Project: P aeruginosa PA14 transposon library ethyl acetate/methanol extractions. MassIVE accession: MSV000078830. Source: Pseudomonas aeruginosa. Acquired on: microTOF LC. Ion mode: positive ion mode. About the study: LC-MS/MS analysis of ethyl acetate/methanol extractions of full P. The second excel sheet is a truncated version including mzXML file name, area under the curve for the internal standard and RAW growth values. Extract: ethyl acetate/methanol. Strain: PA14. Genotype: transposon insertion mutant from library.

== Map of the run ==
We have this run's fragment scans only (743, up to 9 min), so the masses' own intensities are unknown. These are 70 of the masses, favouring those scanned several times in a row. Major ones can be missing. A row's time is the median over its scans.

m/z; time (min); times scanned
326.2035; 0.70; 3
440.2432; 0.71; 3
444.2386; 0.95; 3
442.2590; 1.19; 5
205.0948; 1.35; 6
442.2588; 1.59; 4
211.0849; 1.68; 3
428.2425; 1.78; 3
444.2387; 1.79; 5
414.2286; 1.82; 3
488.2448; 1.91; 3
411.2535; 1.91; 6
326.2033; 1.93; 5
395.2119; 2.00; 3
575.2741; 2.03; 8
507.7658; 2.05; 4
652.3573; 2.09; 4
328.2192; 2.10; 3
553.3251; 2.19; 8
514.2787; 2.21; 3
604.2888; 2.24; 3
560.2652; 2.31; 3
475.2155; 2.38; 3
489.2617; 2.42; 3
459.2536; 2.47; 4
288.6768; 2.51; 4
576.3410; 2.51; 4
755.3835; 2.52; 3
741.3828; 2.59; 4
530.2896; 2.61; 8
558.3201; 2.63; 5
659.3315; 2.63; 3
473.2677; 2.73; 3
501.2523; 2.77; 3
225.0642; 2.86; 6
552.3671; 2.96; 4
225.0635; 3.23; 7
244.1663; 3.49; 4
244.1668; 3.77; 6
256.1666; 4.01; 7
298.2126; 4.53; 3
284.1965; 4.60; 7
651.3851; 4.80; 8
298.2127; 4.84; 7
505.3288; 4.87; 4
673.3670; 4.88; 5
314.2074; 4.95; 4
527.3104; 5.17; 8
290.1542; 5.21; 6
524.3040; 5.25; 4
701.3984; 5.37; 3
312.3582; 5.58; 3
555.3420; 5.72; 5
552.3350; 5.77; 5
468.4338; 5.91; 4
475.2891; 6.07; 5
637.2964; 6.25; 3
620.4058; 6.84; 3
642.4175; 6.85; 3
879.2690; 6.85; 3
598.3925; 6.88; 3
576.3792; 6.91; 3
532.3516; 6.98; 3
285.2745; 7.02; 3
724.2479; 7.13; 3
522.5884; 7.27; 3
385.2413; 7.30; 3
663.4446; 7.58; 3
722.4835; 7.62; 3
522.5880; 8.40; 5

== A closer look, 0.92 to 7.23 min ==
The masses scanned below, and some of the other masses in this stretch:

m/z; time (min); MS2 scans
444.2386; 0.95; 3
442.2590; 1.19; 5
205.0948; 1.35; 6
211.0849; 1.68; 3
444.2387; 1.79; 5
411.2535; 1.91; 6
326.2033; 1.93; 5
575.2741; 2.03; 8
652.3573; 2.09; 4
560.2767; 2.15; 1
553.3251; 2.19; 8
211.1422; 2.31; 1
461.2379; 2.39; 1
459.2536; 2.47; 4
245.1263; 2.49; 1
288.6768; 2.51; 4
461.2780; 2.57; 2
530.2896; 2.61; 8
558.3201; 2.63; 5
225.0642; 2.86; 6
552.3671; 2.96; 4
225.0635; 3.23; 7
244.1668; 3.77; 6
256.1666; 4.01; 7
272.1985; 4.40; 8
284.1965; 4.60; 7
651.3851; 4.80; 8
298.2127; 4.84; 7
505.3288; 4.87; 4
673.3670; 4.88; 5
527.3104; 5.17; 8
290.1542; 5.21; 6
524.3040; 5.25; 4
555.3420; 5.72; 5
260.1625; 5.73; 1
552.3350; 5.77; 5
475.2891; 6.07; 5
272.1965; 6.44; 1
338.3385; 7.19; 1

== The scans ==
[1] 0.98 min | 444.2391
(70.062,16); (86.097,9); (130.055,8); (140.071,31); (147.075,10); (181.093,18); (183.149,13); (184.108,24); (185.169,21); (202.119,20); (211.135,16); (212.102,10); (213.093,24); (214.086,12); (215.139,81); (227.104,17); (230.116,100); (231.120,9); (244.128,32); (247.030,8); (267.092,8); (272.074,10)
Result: Tentative composition C25H34NO6+. The call may need more than this one scan. (p = 0.57)

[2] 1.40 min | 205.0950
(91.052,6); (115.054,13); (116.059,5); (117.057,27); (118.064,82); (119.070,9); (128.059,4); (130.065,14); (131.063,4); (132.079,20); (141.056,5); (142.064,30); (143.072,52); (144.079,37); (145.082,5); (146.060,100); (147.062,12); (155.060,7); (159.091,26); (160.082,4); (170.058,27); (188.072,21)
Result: Precursor loses H2O + NH3 to 170.058. Peaks explained: 146.060 C9H8NO+, 144.079 C10H10N+, 142.064 C10H8N+, 118.064 C8H8N+. [M+H]+ of C11H12N2O2, probably Tryptophan, NC(Cc1c[nH]c2ccccc12)C(=O)O. (p = 0.71). Class: Indoles and derivatives.
Possible structures for C11H12N2O2 [M+H]+ (probability):
Tryptophan, NC(Cc1c[nH]c2ccccc12)C(=O)O, p=0.71
not listed, p=0.29

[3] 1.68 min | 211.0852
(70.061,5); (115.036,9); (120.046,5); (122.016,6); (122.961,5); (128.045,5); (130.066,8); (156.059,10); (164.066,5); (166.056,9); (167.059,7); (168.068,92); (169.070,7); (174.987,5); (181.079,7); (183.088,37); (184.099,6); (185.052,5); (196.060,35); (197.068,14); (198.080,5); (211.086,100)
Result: Precursor loses CO to 183.088. Tentative composition C13H11N2O+. This scan alone may not settle the call.

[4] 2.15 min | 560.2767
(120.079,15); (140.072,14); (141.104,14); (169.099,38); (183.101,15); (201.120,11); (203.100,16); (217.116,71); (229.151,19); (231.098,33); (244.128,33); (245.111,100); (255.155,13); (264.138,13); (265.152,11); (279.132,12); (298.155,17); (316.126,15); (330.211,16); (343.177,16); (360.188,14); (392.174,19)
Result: Tentatively CC(N)C(=O)N1CCCC1C(=O)NC(Cc1ccccc1)C(=O)N1CCCC1C(=O)NC(CCC(=O)O)C(=O)O or a related isomer (C27H37N5O8, [M+H]+). This scan alone may not settle the call. (p = 0.63)

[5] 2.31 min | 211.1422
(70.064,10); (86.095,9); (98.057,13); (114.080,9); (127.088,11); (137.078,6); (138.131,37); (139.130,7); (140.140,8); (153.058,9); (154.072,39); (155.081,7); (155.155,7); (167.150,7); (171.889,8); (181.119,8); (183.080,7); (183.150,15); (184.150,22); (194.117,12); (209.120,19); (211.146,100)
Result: Precursor loses CO2 to 167.150. Tentatively Cyclo(proline-leucine), CC(C)CC1NC(=O)C2CCCN2C1=O or a related isomer (C11H18N2O2, [M+H]+).

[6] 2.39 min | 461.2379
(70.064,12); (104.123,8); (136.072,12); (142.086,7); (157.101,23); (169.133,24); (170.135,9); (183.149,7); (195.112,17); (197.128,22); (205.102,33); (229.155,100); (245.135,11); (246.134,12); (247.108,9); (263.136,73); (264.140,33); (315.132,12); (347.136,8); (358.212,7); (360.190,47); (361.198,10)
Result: Tentative composition C21H34N4NaO6+. This ion alone may not settle the call. (p = 0.64)

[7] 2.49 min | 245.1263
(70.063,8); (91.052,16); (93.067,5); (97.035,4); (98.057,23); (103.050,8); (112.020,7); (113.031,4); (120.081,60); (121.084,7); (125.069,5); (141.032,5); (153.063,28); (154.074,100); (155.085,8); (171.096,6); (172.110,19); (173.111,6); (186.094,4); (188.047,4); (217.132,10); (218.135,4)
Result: Likely cyclo(L-Phe-D-Pro), O=C1NC(Cc2ccccc2)C(=O)N2CCCC12 or a close isomer (C14H16N2O2, [M+H]+). (p = 0.81) Class: Carboxylic acids and derivatives.

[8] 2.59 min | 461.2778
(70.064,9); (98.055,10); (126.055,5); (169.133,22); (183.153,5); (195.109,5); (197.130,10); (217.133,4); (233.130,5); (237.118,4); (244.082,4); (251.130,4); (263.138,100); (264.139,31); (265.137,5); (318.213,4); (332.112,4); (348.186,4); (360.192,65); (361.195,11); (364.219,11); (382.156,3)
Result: Likely formula C22H38N4O5 ([M+Na]+, ion C22H38N4NaO5+). This ion alone may not settle the call. (p = 0.79)

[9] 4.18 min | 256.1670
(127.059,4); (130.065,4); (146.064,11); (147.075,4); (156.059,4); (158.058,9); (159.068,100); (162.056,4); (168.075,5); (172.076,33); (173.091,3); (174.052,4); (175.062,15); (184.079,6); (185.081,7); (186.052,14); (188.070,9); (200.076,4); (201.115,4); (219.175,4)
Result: Assigned product ions: 172.076 C11H10NO+, 158.058 C10H8NO+, 130.065 C9H8N+. Tentative composition C17H22NO+. (p = 0.52)

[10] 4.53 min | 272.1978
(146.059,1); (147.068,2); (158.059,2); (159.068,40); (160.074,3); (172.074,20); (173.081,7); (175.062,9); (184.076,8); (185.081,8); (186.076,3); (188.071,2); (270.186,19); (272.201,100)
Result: [M+H]+ of C18H25NO; best candidate, uncertain: 2-Nonylquinolin-4(1h)-One, CCCCCCCCCc1cc(=O)c2ccccc2[nH]1. (p = 0.63). Class: Quinolines and derivatives.
Possible structures for C18H25NO [M+H]+ (probability):
2-Nonylquinolin-4(1h)-One, CCCCCCCCCc1cc(=O)c2ccccc2[nH]1, p=0.63
3-methyl-2-octyl-1H-quinolin-4-one, CCCCCCCCc1[nH]c2ccccc2c(=O)c1C, p=0.04
not listed, p=0.33

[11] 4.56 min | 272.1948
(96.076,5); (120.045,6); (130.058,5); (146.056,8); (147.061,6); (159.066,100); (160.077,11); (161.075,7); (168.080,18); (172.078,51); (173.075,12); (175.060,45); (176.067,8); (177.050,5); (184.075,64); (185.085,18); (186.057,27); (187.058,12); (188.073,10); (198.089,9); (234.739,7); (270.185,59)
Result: Reads as magnesium adduct ion (MgC13H27N3Na+). (p = 0.73)

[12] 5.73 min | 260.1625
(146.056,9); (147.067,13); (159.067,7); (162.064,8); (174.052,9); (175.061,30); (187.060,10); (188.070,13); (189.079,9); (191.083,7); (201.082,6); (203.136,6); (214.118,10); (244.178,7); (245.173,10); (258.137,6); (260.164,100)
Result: Precursor loses C2H6O to 214.118. Tentative composition C16H22NO2+.

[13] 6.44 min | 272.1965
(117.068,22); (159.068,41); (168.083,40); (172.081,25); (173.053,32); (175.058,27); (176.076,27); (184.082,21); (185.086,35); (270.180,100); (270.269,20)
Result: Reads as magnesium adduct ion (MgC13H27N3Na+). This scan alone may not settle the call. (p = 0.58)

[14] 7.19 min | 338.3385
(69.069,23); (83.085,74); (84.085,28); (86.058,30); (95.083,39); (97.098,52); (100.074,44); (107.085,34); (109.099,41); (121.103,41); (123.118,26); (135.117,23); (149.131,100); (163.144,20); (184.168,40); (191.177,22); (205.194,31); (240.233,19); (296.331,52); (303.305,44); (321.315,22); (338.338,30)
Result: Tentatively the lipid FA 22:1 amide (C22H43NO, [M+H]+). (p = 0.52)

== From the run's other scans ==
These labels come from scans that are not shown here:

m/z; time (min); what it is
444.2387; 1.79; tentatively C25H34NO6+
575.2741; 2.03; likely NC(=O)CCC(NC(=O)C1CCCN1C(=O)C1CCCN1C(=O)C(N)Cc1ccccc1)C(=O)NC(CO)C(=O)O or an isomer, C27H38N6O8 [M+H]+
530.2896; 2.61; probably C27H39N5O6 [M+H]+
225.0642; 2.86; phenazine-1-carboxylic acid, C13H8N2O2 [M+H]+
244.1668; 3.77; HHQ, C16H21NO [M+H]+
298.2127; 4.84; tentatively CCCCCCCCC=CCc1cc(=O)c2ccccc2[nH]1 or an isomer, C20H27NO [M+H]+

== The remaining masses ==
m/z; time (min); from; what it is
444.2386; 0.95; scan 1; tentatively C25H34NO6+
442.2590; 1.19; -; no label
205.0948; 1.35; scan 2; likely Tryptophan, C11H12N2O2 [M+H]+
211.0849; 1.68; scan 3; tentatively C13H11N2O+
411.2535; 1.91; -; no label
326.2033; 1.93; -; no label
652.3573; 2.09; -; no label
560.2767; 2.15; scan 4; tentatively CC(N)C(=O)N1CCCC1C(=O)NC(Cc1ccccc1)C(=O)N1CCCC1C(=O)NC(CCC(=O)O)C(=O)O or an isomer, C27H37N5O8 [M+H]+
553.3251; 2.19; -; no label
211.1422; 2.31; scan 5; tentatively Cyclo(proline-leucine) or an isomer, C11H18N2O2 [M+H]+
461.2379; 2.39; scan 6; tentatively C21H34N4NaO6+
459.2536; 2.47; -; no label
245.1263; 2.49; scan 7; likely cyclo(L-Phe-D-Pro) or an isomer, C14H16N2O2 [M+H]+
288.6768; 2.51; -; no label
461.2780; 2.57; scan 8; probably C22H38N4O5 [M+Na]+
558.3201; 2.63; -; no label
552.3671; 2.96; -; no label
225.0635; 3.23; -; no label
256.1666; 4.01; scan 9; tentatively C17H22NO+
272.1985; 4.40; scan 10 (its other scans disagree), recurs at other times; tentatively 2-Nonylquinolin-4(1h)-One, C18H25NO [M+H]+ (perhaps background, or a peak's tail)
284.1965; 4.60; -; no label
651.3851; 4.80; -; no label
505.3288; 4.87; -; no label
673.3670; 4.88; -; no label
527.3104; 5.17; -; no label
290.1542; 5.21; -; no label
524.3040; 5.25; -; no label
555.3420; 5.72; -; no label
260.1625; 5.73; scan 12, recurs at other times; tentatively C16H22NO2+ (perhaps background, or a peak's tail)
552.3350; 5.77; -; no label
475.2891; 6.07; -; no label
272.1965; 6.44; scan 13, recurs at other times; probably a magnesium adduct ion (perhaps background, or a peak's tail)
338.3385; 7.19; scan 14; tentatively FA 22:1 amide, C22H43NO [M+H]+, usually a lab contaminant